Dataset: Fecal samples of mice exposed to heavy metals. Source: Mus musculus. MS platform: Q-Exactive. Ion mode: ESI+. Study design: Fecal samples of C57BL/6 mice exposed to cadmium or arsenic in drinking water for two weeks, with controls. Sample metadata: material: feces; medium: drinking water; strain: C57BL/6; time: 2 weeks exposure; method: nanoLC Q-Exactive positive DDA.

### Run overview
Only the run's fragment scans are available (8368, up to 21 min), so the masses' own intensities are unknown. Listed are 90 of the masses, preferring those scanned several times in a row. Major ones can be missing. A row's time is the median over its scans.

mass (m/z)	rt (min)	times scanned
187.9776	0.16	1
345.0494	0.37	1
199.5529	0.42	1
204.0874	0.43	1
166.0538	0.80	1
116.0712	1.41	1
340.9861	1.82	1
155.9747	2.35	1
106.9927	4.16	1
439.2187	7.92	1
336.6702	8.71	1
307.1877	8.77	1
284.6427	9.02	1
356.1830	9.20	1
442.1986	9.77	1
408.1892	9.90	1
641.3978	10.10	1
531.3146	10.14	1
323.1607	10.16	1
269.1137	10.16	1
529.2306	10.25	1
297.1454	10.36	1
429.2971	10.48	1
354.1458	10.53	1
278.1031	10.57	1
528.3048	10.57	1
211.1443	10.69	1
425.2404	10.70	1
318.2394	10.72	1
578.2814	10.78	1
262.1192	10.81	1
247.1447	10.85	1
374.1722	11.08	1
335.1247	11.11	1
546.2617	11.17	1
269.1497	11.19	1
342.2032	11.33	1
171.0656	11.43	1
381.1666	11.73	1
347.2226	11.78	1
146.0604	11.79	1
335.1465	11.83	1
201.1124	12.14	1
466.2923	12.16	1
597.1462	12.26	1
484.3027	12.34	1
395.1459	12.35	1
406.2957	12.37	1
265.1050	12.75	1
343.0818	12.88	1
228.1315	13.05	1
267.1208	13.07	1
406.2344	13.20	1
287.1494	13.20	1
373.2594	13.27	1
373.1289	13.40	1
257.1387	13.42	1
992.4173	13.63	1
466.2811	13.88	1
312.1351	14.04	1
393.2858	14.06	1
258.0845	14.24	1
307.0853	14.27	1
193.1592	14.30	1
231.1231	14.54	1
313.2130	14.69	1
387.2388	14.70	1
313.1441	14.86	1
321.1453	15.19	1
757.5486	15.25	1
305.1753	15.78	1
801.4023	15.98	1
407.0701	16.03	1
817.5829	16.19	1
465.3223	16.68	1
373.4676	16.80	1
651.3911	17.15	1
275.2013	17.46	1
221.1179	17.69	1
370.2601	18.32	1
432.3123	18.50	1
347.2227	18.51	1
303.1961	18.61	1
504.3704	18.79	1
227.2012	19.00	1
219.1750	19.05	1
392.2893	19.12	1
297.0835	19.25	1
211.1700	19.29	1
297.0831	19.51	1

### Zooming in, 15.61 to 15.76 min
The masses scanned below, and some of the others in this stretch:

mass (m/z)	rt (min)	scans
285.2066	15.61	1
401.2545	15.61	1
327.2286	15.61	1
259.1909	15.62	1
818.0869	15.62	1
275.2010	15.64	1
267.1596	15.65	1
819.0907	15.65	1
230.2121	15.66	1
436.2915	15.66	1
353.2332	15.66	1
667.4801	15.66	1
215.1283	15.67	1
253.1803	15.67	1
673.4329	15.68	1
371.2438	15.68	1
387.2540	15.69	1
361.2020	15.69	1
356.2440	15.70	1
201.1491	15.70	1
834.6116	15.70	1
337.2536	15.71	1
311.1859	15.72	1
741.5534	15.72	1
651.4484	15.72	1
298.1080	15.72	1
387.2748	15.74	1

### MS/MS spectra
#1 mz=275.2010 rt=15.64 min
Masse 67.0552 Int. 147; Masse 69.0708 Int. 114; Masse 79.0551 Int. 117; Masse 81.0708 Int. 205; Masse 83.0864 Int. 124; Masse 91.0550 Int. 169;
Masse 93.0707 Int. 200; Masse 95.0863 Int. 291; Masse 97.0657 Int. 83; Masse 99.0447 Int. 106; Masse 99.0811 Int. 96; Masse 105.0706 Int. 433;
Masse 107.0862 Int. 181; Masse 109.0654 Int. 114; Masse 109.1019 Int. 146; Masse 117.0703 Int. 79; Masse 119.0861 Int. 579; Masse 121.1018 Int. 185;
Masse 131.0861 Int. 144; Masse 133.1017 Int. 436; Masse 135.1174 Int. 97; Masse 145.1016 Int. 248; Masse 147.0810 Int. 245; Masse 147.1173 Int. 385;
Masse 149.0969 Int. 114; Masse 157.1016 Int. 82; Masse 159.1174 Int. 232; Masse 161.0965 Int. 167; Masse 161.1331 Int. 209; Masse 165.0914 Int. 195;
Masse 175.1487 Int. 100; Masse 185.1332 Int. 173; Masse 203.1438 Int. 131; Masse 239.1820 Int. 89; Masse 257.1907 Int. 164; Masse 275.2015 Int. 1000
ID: Composition C18H27O2+; not identified further. Estimated probability 1.00. Class: Fatty Acyls.
Peak formulas, by exact mass:
  67.0552: C5H7+
  69.0708: C5H9+
  79.0551: C6H7+ (C12H20O2 lost)
  81.0708: C6H9+ (C12H18O2 lost)
  83.0864: C6H11+ (C12H16O2 lost)
  91.0550: C7H7+ (C11H20O2 lost)
  93.0707: C7H9+ (C11H18O2 lost)
  95.0863: C7H11+ (C11H16O2 lost)
  97.0657: C6H9O+ (C12H18O lost)
  99.0447: C5H7O2+ (C13H20 lost)
  99.0811: C6H11O+ (C12H16O lost)
  105.0706: C8H9+ (C10H18O2 lost)
  107.0862: C8H11+ (C10H16O2 lost)
  109.0654: C7H9O+ (C11H18O lost)
  109.1019: C8H13+ (C10H14O2 lost)
  117.0703: C9H9+ (C9H18O2 lost)
  119.0861: C9H11+ (C9H16O2 lost)
  121.1018: C9H13+ (C9H14O2 lost)
  131.0861: C10H11+ (C8H16O2 lost)
  133.1017: C10H13+ (C8H14O2 lost)
  135.1174: C10H15+ (C8H12O2 lost)
  145.1016: C11H13+ (C7H14O2 lost)
  147.0810: C10H11O+ (C8H16O lost)
  147.1173: C11H15+ (C7H12O2 lost)
  149.0969: C10H13O+ (C8H14O lost)
  157.1016: C12H13+ (C6H14O2 lost)
  159.1174: C12H15+ (C6H12O2 lost)
  161.0965: C11H13O+ (C7H14O lost)
  161.1331: C12H17+ (C6H10O2 lost)
  165.0914: C10H13O2+ (C8H14 lost)
  175.1487: C13H19+ (C5H8O2 lost)
  185.1332: C14H17+ (C4H10O2 lost)
  203.1438: C14H19O+ (C4H8O lost)
  257.1907: C18H25O+ (H2O lost)
  275.2015: C18H27O2+ precursor

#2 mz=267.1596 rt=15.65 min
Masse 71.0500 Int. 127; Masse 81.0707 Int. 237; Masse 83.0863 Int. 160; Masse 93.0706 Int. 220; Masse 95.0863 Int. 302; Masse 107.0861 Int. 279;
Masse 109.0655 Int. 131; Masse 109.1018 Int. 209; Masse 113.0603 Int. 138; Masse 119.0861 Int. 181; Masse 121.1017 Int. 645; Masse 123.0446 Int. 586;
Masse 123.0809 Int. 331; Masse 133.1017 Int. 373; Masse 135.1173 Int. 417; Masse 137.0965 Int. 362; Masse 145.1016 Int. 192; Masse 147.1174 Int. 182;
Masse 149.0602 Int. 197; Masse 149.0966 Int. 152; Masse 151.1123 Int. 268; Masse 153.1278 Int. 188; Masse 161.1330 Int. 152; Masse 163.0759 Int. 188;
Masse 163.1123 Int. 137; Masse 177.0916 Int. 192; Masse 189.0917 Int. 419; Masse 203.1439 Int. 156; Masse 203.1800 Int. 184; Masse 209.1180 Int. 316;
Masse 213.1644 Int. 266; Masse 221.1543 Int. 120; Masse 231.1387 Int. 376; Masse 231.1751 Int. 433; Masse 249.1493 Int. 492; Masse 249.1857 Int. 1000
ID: Composition C15H23O4+; not identified further. Estimated probability 0.99.
Peak formulas, by exact mass:
  71.0500: C4H7O+ (C11H16O3 lost)
  81.0707: C6H9+ (C9H14O4 lost)
  83.0863: C6H11+ (C9H12O4 lost)
  93.0706: C7H9+ (C8H14O4 lost)
  95.0863: C7H11+ (C8H12O4 lost)
  107.0861: C8H11+ (C7H12O4 lost)
  109.0655: C7H9O+ (C8H14O3 lost)
  109.1018: C8H13+ (C7H10O4 lost)
  113.0603: C6H9O2+ (C9H14O2 lost)
  119.0861: C9H11+ (C6H12O4 lost)
  121.1017: C9H13+ (C6H10O4 lost)
  123.0446: C7H7O2+ (C8H16O2 lost)
  123.0809: C8H11O+ (C7H12O3 lost)
  133.1017: C10H13+ (C5H10O4 lost)
  135.1173: C10H15+ (C5H8O4 lost)
  137.0965: C9H13O+ (C6H10O3 lost)
  145.1016: C11H13+ (C4H10O4 lost)
  147.1174: C11H15+ (C4H8O4 lost)
  149.0602: C9H9O2+ (C6H14O2 lost)
  149.0966: C10H13O+ (C5H10O3 lost)
  151.1123: C10H15O+ (C5H8O3 lost)
  153.1278: C10H17O+ (C5H6O3 lost)
  161.1330: C12H17+ (C3H6O4 lost)
  163.0759: C10H11O2+ (C5H12O2 lost)
  163.1123: C11H15O+ (C4H8O3 lost)
  177.0916: C11H13O2+ (C4H10O2 lost)
  189.0917: C12H13O2+
  203.1439: C14H19O+ (CH2O2 + H2O lost)
  209.1180: C12H17O3+ (C3H6O lost)
  221.1543: C14H21O2+ (CH2O2 lost)
  231.1387: C15H19O2+ (2 H2O lost)
  249.1493: C15H21O3+ (H2O lost)

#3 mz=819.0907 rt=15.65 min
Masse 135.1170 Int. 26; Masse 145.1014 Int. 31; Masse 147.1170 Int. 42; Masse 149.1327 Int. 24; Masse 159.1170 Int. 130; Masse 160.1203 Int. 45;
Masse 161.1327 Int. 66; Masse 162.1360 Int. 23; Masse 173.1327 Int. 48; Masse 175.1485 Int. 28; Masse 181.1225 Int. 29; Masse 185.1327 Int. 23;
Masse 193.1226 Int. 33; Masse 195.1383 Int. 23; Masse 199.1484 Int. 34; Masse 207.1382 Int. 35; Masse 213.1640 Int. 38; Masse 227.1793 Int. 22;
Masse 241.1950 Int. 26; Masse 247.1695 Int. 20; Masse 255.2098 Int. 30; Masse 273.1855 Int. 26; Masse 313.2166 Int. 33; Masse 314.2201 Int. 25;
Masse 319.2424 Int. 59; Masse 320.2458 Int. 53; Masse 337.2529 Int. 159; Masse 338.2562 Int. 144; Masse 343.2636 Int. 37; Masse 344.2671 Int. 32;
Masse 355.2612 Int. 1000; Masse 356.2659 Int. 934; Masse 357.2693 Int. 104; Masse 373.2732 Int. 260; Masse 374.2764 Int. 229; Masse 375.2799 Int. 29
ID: Fragments with one fitting formula: 161.1327 C12H17+, 159.1170 C12H15+.

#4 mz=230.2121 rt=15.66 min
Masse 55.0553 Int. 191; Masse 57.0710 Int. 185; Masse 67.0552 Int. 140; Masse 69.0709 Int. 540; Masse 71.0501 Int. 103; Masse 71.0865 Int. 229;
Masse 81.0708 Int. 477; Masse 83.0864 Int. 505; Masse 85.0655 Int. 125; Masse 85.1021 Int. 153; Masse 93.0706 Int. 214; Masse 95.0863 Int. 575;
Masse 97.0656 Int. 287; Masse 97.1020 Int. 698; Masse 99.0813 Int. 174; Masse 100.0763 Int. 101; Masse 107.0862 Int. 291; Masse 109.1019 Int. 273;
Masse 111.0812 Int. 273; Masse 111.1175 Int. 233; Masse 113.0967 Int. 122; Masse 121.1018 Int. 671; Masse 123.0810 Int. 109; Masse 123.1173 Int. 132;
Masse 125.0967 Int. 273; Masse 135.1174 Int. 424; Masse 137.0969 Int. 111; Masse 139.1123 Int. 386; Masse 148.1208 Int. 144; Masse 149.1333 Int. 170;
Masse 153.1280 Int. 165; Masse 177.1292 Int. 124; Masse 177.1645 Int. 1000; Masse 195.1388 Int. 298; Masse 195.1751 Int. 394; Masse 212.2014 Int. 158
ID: C13H28NO2+; most likely C13H27NO2 as [M+H]+. No structure assigned. Estimated probability 0.81.
Structure candidates for C13H27NO2 [M+H]+, most likely first:
  NC(=O)CCCCCCCCCCCCO (in silico) 0.07
  13-amino-tridecanoic acid, NCCCCCCCCCCCCC(=O)O 0.05
  12-aminotridecanoic acid, CC(N)CCCCCCCCCCC(=O)O 0.05
  something else 0.83
Peak formulas, by exact mass:
  55.0553: C4H7+ (C9H21NO2 lost)
  57.0710: C4H9+ (C9H19NO2 lost)
  67.0552: C5H7+
  69.0709: C5H9+ (C8H19NO2 lost)
  71.0501: C4H7O+ (C9H21NO lost)
  71.0865: C5H11+ (C8H17NO2 lost)
  81.0708: C6H9+
  83.0864: C6H11+ (C7H17NO2 lost)
  85.0655: C5H9O+ (C8H19NO lost)
  85.1021: C6H13+ (C7H15NO2 lost)
  93.0706: C7H9+
  95.0863: C7H11+
  97.0656: C6H9O+
  97.1020: C7H13+ (C6H15NO2 lost)
  99.0813: C6H11O+ (C7H17NO lost)
  100.0763: C5H10NO+ (C8H18O lost)
  107.0862: C8H11+
  109.1019: C8H13+
  111.0812: C7H11O+
  111.1175: C8H15+ (C5H13NO2 lost)
  113.0967: C7H13O+ (C6H15NO lost)
  121.1018: C9H13+
  123.0810: C8H11O+
  123.1173: C9H15+
  125.0967: C8H13O+
  135.1174: C10H15+
  149.1333: C11H17+
  153.1280: C10H17O+
  177.1645: C13H21+ (2 H2O + NH3 lost)
  195.1751: C13H23O+ (H2O + NH3 lost)
  212.2014: C13H26NO+ (H2O lost)

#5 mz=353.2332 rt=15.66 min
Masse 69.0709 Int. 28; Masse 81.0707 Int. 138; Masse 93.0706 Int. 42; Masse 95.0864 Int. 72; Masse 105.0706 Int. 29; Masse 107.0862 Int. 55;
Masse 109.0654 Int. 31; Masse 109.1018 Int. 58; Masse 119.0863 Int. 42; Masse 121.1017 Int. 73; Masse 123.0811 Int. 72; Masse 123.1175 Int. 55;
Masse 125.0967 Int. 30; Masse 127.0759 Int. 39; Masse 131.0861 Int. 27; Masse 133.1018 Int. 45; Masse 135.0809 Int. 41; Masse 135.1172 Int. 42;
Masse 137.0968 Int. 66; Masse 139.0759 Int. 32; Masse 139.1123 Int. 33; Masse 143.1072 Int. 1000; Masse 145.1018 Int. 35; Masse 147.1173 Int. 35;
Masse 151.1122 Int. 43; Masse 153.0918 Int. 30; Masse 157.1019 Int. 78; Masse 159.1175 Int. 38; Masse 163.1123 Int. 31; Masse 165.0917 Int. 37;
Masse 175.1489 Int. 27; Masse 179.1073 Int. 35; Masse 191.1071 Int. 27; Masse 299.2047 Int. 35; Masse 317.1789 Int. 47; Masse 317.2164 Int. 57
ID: C20H33O5+; most likely C20H32O5 as [M+H]+. No structure assigned. Estimated probability 0.84.
Peak formulas, by exact mass:
  81.0707: C6H9+
  93.0706: C7H9+
  95.0864: C7H11+
  107.0862: C8H11+
  109.1018: C8H13+
  119.0863: C9H11+
  121.1017: C9H13+
  123.0811: C8H11O+
  123.1175: C9H15+
  133.1018: C10H13+
  135.0809: C9H11O+
  135.1172: C10H15+
  137.0968: C9H13O+
  143.1072: C8H15O2+
  151.1122: C10H15O+
  157.1019: C12H13+

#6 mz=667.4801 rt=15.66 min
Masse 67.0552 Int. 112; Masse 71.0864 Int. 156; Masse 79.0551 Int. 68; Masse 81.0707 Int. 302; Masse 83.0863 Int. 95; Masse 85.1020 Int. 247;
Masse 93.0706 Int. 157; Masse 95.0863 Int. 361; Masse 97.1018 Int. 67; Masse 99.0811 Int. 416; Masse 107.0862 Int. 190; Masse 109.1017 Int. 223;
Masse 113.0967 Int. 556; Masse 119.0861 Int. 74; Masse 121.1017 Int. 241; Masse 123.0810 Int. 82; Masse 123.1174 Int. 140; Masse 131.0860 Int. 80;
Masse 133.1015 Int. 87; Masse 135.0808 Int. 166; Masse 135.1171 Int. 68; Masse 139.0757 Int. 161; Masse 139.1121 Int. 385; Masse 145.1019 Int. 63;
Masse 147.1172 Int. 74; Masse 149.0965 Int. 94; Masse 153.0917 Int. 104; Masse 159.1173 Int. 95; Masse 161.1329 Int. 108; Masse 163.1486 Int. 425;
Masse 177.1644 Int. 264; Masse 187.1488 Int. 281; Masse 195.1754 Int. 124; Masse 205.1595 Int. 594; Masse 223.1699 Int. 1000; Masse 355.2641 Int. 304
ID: Tentative formulas, best first: C38H67O9+ 0.81. Top candidate: [M+H]+ of C38H66O9. If C38H67O9+: assigned product ions: 355.2641 C24H35O2+, 223.1699 C14H23O2+, 205.1595 C14H21O+, 195.1754 C13H23O+, 187.1488 C14H19+, 177.1644 C13H21+, 163.1486 C12H19+, 161.1329 C12H17+, 159.1173 C12H15+, 153.0917 C9H13O2+, 149.0965 C10H13O+, 147.1172 C11H15+, 145.1019 C11H13+, 139.1121 C9H15O+, 139.0757 C8H11O2+, 135.1171 C10H15+, 135.0808 C9H11O+, 133.1015 C10H13+, 131.0860 C10H11+, 123.1174 C9H15+, 123.0810 C8H11O+, 121.1017 C9H13+, 119.0861 C9H11+, 113.0967 C7H13O+, 109.1017 C8H13+, 107.0862 C8H11+, 99.0811 C6H11O+, 97.1018 C7H13+, 95.0863 C7H11+, 93.0706 C7H9+, 85.1020 C6H13+, 83.0863 C6H11+, 81.0707 C6H9+, 79.0551 C6H7+, 71.0864 C5H11+, 67.0552 C5H7+.

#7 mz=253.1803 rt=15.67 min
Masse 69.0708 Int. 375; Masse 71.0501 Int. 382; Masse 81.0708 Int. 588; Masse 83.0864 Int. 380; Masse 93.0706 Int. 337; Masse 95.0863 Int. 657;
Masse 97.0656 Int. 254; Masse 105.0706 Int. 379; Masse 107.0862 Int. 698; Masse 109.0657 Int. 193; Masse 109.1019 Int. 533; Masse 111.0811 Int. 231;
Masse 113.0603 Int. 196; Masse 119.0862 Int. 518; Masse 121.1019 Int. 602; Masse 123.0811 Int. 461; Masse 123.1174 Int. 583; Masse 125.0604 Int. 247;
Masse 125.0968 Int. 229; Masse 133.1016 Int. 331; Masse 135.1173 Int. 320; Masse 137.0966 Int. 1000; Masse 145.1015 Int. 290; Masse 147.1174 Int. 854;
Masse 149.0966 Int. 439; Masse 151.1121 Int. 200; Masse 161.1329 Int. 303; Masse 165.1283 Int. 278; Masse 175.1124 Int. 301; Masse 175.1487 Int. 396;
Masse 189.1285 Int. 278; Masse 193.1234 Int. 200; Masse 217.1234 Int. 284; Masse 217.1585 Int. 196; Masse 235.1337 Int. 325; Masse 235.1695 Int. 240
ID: Composition C15H25O3+; not identified further. Estimated probability 1.00.
Peak formulas, by exact mass:
  69.0708: C5H9+ (C10H16O3 lost)
  71.0501: C4H7O+ (C11H18O2 lost)
  81.0708: C6H9+ (C9H16O3 lost)
  83.0864: C6H11+ (C9H14O3 lost)
  93.0706: C7H9+ (C8H16O3 lost)
  95.0863: C7H11+ (C8H14O3 lost)
  97.0656: C6H9O+ (C9H16O2 lost)
  105.0706: C8H9+ (C7H16O3 lost)
  107.0862: C8H11+ (C7H14O3 lost)
  109.0657: C7H9O+ (C8H16O2 lost)
  109.1019: C8H13+ (C7H12O3 lost)
  111.0811: C7H11O+ (C8H14O2 lost)
  113.0603: C6H9O2+ (C9H16O lost)
  119.0862: C9H11+ (C6H14O3 lost)
  121.1019: C9H13+ (C6H12O3 lost)
  123.0811: C8H11O+ (C7H14O2 lost)
  123.1174: C9H15+ (C6H10O3 lost)
  125.0604: C7H9O2+ (C8H16O lost)
  125.0968: C8H13O+ (C7H12O2 lost)
  133.1016: C10H13+ (C5H12O3 lost)
  135.1173: C10H15+ (C5H10O3 lost)
  137.0966: C9H13O+ (C6H12O2 lost)
  147.1174: C11H15+ (C4H10O3 lost)
  149.0966: C10H13O+ (C5H12O2 lost)
  151.1121: C10H15O+ (C5H10O2 lost)
  161.1329: C12H17+ (C3H8O3 lost)
  165.1283: C11H17O+ (C4H8O2 lost)
  175.1124: C12H15O+
  175.1487: C13H19+ (C2H6O3 lost)
  189.1285: C13H17O+
  193.1234: C12H17O2+ (C3H8O lost)
  235.1695: C15H23O2+ (H2O lost)

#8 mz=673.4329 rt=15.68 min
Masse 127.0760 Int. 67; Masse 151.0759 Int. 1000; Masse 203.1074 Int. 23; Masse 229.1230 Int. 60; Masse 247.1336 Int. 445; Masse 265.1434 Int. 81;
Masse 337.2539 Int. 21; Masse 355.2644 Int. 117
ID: Tentative composition C37H62NaO9+. This ion alone may not settle the call. Estimated probability 0.64.
Peak formulas, by exact mass:
  127.0760: C7H11O2+
  151.0759: C9H11O2+
  229.1230: C15H17O2+
  247.1336: C15H19O3+
  265.1434: C13H22NaO4+

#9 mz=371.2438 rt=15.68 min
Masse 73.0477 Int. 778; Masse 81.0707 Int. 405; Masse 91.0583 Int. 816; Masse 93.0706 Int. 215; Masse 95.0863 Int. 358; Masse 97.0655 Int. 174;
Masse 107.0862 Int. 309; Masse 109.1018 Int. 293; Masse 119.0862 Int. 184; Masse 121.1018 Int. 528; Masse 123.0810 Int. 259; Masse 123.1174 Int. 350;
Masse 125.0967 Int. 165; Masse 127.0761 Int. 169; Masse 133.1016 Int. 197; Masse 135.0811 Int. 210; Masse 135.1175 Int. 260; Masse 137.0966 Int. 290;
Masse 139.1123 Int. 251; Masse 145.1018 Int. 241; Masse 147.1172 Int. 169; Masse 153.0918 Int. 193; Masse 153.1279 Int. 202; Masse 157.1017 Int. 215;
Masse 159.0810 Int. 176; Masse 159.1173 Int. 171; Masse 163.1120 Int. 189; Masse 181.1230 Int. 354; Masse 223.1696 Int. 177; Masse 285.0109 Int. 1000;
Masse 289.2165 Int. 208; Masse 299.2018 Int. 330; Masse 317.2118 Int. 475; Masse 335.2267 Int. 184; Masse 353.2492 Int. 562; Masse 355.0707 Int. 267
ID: Tentative composition C20H35O6+. Estimated probability 0.59.
Peak formulas, by exact mass:
  81.0707: C6H9+
  93.0706: C7H9+
  95.0863: C7H11+
  97.0655: C6H9O+
  107.0862: C8H11+
  109.1018: C8H13+
  119.0862: C9H11+
  121.1018: C9H13+
  123.0810: C8H11O+
  123.1174: C9H15+
  125.0967: C8H13O+
  127.0761: C7H11O2+
  133.1016: C10H13+
  135.0811: C9H11O+
  135.1175: C10H15+
  137.0966: C9H13O+
  139.1123: C9H15O+
  145.1018: C11H13+
  147.1172: C11H15+
  153.0918: C9H13O2+
  153.1279: C10H17O+
  157.1017: C12H13+
  159.0810: C11H11O+
  159.1173: C12H15+
  163.1120: C11H15O+
  181.1230: C11H17O2+ (C9H18O4 lost)
  223.1696: C14H23O2+ (C6H12O4 lost)
  289.2165: C19H29O2+
  299.2018: C20H27O2+
  317.2118: C20H29O3+ (3 H2O lost)

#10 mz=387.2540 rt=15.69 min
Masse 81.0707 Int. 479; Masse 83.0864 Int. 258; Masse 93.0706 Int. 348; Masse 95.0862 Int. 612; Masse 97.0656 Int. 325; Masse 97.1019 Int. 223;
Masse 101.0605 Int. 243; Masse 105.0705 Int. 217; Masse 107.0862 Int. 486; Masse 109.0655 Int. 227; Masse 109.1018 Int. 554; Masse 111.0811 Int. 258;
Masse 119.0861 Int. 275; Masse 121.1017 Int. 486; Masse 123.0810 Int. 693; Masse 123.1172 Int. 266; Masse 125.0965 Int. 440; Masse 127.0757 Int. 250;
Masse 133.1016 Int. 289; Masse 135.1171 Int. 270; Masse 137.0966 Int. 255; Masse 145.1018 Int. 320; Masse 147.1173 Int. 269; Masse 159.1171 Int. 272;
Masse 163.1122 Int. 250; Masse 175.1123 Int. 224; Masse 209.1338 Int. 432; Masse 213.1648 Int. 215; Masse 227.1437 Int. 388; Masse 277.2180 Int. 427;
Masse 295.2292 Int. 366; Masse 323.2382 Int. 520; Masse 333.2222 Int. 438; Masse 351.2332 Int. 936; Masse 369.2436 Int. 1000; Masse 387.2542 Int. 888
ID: Composition C24H35O4+; not identified further. Estimated probability 0.99. Class: Steroids and steroid derivatives.
Peak formulas, by exact mass:
  81.0707: C6H9+
  83.0864: C6H11+
  93.0706: C7H9+
  95.0862: C7H11+
  97.0656: C6H9O+
  97.1019: C7H13+
  101.0605: C5H9O2+
  105.0705: C8H9+
  107.0862: C8H11+
  109.0655: C7H9O+
  109.1018: C8H13+
  111.0811: C7H11O+
  119.0861: C9H11+
  121.1017: C9H13+
  123.0810: C8H11O+
  123.1172: C9H15+
  125.0965: C8H13O+
  127.0757: C7H11O2+
  133.1016: C10H13+
  135.1171: C10H15+
  137.0966: C9H13O+
  145.1018: C11H13+
  147.1173: C11H15+
  159.1171: C12H15+
  163.1122: C11H15O+
  175.1123: C12H15O+
  209.1338: C16H17+ (C8H18O4 lost)
  213.1648: C16H21+ (C8H14O4 lost)
  227.1437: C16H19O+ (C8H16O3 lost)
  277.2180: C18H29O2+ (C6H6O2 lost)
  295.2292: C18H31O3+ (C6H4O lost)
  323.2382: C23H31O+ (CH2O2 + H2O lost)
  333.2222: C24H29O+ (3 H2O lost)
  351.2332: C24H31O2+ (2 H2O lost)
  369.2436: C24H33O3+ (H2O lost)
  387.2542: C24H35O4+ precursor

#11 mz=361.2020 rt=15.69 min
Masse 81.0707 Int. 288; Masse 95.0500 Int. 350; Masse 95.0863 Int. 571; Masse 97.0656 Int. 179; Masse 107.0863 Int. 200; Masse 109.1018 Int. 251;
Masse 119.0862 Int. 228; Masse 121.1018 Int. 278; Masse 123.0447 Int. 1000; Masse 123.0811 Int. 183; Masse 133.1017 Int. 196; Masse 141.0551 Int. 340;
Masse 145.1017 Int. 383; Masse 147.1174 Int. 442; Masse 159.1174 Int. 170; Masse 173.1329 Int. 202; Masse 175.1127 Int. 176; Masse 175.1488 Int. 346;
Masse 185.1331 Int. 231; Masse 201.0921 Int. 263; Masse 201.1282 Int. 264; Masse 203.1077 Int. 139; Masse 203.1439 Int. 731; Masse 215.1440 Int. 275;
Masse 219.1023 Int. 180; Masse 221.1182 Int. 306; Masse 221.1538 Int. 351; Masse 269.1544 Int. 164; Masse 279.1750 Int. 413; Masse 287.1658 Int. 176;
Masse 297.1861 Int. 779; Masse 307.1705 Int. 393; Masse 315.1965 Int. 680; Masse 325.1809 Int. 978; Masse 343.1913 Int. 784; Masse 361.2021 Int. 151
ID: Composition C21H29O5+; not identified further. Estimated probability 1.00.
Peak formulas, by exact mass:
  81.0707: C6H9+
  95.0500: C6H7O+
  95.0863: C7H11+
  97.0656: C6H9O+
  107.0863: C8H11+
  109.1018: C8H13+
  119.0862: C9H11+
  121.1018: C9H13+
  123.0447: C7H7O2+
  123.0811: C8H11O+
  133.1017: C10H13+
  141.0551: C7H9O3+
  145.1017: C11H13+
  147.1174: C11H15+
  159.1174: C12H15+
  173.1329: C13H17+ (C8H12O5 lost)
  175.1127: C12H15O+ (C9H14O4 lost)
  175.1488: C13H19+ (C8H10O5 lost)
  185.1331: C14H17+ (C7H12O5 lost)
  201.0921: C13H13O2+ (C8H16O3 lost)
  201.1282: C14H17O+ (C7H12O4 lost)
  203.1077: C13H15O2+ (C8H14O3 lost)
  203.1439: C14H19O+ (C7H10O4 lost)
  215.1440: C15H19O+ (C6H10O4 lost)
  219.1023: C13H15O3+ (C8H14O2 lost)
  221.1182: C13H17O3+ (C8H12O2 lost)
  269.1544: C18H21O2+ (C3H8O3 lost)
  279.1750: C20H23O+
  287.1658: C18H23O3+ (C3H6O2 lost)
  297.1861: C20H25O2+ (CH2O2 + H2O lost)
  307.1705: C21H23O2+ (3 H2O lost)
  315.1965: C20H27O3+ (CH2O2 lost)
  325.1809: C21H25O3+ (2 H2O lost)
  343.1913: C21H27O4+ (H2O lost)
  361.2021: C21H29O5+ precursor

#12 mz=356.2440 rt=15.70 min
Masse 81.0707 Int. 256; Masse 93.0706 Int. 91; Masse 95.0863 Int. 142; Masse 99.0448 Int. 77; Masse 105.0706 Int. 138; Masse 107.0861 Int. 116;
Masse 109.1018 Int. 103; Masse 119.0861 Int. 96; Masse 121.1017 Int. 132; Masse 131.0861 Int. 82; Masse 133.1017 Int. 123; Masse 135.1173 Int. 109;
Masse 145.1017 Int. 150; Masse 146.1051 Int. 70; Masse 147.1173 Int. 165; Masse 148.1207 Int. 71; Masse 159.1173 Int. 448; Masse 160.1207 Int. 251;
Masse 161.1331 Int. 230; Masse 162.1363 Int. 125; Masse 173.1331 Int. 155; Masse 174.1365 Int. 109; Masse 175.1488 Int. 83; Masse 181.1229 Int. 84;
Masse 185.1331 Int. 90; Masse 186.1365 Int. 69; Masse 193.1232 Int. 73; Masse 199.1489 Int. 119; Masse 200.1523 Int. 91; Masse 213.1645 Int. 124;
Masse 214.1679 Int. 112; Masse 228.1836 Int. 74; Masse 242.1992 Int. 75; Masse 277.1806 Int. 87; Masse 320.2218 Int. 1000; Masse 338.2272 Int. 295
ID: Composition C19H34NO5+; not identified further. Estimated probability 0.93.
Peak formulas, by exact mass:
  81.0707: C6H9+
  93.0706: C7H9+
  95.0863: C7H11+
  99.0448: C5H7O2+
  105.0706: C8H9+
  107.0861: C8H11+
  109.1018: C8H13+
  119.0861: C9H11+
  121.1017: C9H13+
  131.0861: C10H11+
  133.1017: C10H13+
  135.1173: C10H15+
  145.1017: C11H13+
  147.1173: C11H15+
  159.1173: C12H15+
  161.1331: C12H17+ (C7H17NO5 lost)
  173.1331: C13H17+
  175.1488: C13H19+ (C6H15NO5 lost)
  181.1229: C11H17O2+ (C8H17NO3 lost)
  185.1331: C14H17+
  193.1232: C12H17O2+ (C7H17NO3 lost)
  213.1645: C16H21+
  277.1806: C17H25O3+

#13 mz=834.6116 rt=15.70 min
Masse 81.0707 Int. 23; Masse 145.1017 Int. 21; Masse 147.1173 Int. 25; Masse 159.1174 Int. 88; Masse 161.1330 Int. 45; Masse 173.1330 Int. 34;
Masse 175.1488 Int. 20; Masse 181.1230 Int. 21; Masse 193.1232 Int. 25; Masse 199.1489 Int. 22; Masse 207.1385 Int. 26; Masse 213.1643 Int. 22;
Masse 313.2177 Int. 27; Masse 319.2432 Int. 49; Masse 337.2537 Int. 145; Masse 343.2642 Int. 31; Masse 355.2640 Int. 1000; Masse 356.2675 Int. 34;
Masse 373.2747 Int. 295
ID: Tentative composition C48H84NO10+. Estimated probability 0.62.
Peak formulas, by exact mass:
  159.1174: C12H15+
  161.1330: C12H17+
  319.2432: C24H31+
  337.2537: C24H33O+
  355.2640: C24H35O2+
  373.2747: C24H37O3+

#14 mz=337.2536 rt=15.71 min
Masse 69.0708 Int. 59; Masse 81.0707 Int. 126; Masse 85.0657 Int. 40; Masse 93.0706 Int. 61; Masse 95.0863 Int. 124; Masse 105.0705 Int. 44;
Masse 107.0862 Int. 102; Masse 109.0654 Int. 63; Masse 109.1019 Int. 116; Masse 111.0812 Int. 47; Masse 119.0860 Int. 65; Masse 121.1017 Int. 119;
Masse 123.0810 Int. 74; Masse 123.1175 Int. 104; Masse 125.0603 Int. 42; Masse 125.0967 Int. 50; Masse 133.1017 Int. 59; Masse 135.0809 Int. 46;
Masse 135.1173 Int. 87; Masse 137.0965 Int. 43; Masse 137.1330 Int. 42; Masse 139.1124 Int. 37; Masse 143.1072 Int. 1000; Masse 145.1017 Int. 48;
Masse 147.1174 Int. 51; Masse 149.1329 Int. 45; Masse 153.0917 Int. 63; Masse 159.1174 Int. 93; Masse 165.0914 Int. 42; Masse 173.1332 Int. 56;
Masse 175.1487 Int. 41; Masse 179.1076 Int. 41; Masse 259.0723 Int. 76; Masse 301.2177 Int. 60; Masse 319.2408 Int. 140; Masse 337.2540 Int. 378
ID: Composition C24H33O+; not identified further. A better scan would help confirm this.

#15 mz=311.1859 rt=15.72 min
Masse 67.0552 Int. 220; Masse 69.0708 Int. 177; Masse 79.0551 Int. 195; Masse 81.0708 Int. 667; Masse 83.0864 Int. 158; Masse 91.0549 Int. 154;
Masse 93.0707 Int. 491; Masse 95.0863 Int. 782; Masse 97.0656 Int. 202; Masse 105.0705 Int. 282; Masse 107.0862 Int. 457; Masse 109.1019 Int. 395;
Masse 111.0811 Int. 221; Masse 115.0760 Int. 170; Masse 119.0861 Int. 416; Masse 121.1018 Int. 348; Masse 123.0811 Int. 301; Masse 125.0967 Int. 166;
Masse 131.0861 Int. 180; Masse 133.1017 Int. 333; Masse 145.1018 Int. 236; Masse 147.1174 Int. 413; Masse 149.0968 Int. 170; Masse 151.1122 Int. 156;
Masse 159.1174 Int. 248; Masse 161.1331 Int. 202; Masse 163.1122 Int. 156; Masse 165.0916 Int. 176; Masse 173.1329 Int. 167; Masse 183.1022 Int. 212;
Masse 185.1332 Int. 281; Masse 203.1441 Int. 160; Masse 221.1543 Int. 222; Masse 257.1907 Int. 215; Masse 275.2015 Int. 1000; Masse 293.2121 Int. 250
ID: Tentative composition C17H27O5+. Estimated probability 0.78.
Peak formulas, by exact mass:
  67.0552: C5H7+
  69.0708: C5H9+
  79.0551: C6H7+
  81.0708: C6H9+
  83.0864: C6H11+
  91.0549: C7H7+
  93.0707: C7H9+
  95.0863: C7H11+
  97.0656: C6H9O+
  105.0705: C8H9+
  107.0862: C8H11+
  109.1019: C8H13+
  111.0811: C7H11O+
  115.0760: C6H11O2+ (C11H16O3 lost)
  119.0861: C9H11+ (C8H16O5 lost)
  121.1018: C9H13+ (C8H14O5 lost)
  123.0811: C8H11O+ (C9H16O4 lost)
  125.0967: C8H13O+ (C9H14O4 lost)
  131.0861: C10H11+ (C7H16O5 lost)
  133.1017: C10H13+ (C7H14O5 lost)
  145.1018: C11H13+ (C6H14O5 lost)
  147.1174: C11H15+ (C6H12O5 lost)
  149.0968: C10H13O+ (C7H14O4 lost)
  151.1122: C10H15O+ (C7H12O4 lost)
  159.1174: C12H15+ (C5H12O5 lost)
  161.1331: C12H17+ (C5H10O5 lost)
  163.1122: C11H15O+ (C6H12O4 lost)
  165.0916: C10H13O2+ (C7H14O3 lost)
  173.1329: C13H17+ (C4H10O5 lost)
  183.1022: C10H15O3+ (C7H12O2 lost)
  185.1332: C14H17+
  203.1441: C14H19O+ (C3H8O4 lost)
  221.1543: C14H21O2+ (C3H6O3 lost)

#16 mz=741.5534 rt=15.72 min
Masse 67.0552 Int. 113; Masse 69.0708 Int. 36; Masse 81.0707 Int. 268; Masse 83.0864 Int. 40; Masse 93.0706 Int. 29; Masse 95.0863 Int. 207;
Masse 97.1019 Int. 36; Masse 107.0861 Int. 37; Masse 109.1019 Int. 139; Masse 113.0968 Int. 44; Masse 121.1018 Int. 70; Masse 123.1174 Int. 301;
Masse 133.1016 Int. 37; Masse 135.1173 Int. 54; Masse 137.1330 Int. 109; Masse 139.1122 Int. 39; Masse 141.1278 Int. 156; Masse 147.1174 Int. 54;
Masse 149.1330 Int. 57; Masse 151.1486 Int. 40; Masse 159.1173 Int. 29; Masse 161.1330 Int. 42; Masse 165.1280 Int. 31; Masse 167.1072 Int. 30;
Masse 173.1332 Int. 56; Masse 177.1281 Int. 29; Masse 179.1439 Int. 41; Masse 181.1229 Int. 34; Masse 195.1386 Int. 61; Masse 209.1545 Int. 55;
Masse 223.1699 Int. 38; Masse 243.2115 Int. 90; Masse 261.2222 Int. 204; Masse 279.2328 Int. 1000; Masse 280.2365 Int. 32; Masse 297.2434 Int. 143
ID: Tentative composition C42H77O10+. Estimated probability 0.56.
Peak formulas, by exact mass:
  67.0552: C5H7+
  81.0707: C6H9+
  95.0863: C7H11+
  109.1019: C8H13+
  113.0968: C7H13O+
  121.1018: C9H13+
  123.1174: C9H15+
  135.1173: C10H15+
  137.1330: C10H17+
  141.1278: C9H17O+
  147.1174: C11H15+
  149.1330: C11H17+
  151.1486: C11H19+
  161.1330: C12H17+
  173.1332: C13H17+
  179.1439: C12H19O+
  195.1386: C12H19O2+
  209.1545: C13H21O2+
  243.2115: C18H27+
  261.2222: C18H29O+
  279.2328: C18H31O2+
  297.2434: C18H33O3+

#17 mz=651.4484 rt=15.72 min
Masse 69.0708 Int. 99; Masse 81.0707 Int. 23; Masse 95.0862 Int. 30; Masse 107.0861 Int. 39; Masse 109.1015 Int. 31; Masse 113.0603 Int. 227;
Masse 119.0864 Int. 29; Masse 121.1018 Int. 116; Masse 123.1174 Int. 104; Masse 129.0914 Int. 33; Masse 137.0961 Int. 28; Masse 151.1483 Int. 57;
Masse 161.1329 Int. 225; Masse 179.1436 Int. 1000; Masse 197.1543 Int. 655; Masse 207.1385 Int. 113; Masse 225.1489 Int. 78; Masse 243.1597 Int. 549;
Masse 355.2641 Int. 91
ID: Tentative composition C37H63O9+. Estimated probability 0.78.
Peak formulas, by exact mass:
  69.0708: C5H9+
  113.0603: C6H9O2+
  121.1018: C9H13+
  123.1174: C9H15+
  151.1483: C11H19+
  161.1329: C12H17+
  179.1436: C12H19O+
  197.1543: C12H21O2+
  207.1385: C13H19O2+
  225.1489: C13H21O3+
  243.1597: C13H23O4+
  355.2641: C24H35O2+

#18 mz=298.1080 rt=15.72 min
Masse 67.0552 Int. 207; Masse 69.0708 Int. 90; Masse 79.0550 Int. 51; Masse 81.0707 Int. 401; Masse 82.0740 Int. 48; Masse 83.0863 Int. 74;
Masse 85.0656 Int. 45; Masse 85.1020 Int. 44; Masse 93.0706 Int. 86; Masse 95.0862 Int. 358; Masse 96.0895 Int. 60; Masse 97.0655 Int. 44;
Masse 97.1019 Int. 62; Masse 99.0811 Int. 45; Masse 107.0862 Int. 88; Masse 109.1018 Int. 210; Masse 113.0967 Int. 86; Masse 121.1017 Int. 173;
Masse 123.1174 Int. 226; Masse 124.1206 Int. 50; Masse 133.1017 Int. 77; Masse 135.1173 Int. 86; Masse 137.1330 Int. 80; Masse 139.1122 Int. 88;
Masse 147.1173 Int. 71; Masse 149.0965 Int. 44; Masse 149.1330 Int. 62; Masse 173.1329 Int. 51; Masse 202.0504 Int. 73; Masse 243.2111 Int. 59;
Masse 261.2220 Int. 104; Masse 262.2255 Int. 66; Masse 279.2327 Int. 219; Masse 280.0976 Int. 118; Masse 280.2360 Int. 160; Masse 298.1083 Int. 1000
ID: Formula C17H15NO4 ([M+H]+), rings plus double bonds: 11. No structure assigned.
Peak formulas, by exact mass:
  67.0552: C5H7+
  69.0708: C5H9+
  79.0550: C6H7+
  81.0707: C6H9+
  85.0656: C5H9O+
  93.0706: C7H9+
  95.0862: C7H11+
  97.0655: C6H9O+
  107.0862: C8H11+ (C9H5NO4 lost)
  202.0504: C11H8NO3+ (C6H8O lost)
  280.0976: C17H14NO3+ (H2O lost)
  298.1083: C17H16NO4+ precursor

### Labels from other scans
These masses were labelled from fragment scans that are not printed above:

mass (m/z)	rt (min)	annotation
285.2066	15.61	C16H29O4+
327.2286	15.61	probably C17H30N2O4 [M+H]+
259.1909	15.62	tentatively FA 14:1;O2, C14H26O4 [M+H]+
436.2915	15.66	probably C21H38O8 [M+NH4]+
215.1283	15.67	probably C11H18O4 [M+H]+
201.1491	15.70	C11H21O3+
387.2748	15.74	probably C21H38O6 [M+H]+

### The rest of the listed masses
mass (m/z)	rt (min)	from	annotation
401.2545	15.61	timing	probably [M+H-H2O]+ of the molecule that gives 436.2915 (C21H38O8)
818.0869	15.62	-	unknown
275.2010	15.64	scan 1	C18H27O2+
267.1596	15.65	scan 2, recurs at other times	C15H23O4+ (perhaps background, or a peak's tail)
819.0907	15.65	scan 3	unknown
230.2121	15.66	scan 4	probably C13H27NO2 [M+H]+
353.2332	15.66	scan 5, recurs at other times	probably C20H32O5 [M+H]+ (perhaps background, or a peak's tail)
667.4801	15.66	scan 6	unknown
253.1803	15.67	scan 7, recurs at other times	C15H25O3+ (perhaps background, or a peak's tail)
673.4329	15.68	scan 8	tentatively C37H62NaO9+
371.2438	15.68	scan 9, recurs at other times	tentatively C20H35O6+ (perhaps background, or a peak's tail)
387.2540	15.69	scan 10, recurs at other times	C24H35O4+ (perhaps background, or a peak's tail)
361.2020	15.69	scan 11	C21H29O5+
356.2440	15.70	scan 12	C19H34NO5+
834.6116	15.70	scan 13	tentatively C48H84NO10+
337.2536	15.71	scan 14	probably C24H33O+
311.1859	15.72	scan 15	tentatively C17H27O5+
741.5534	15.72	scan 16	tentatively C42H77O10+
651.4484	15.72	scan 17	tentatively C37H63O9+
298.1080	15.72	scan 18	probably C17H15NO4 [M+H]+

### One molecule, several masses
- At 15.66 min, 2 masses probably come from one molecule, C21H38O8: 436.2915 [M+NH4]+ and 401.2545 [M+H-H2O]+.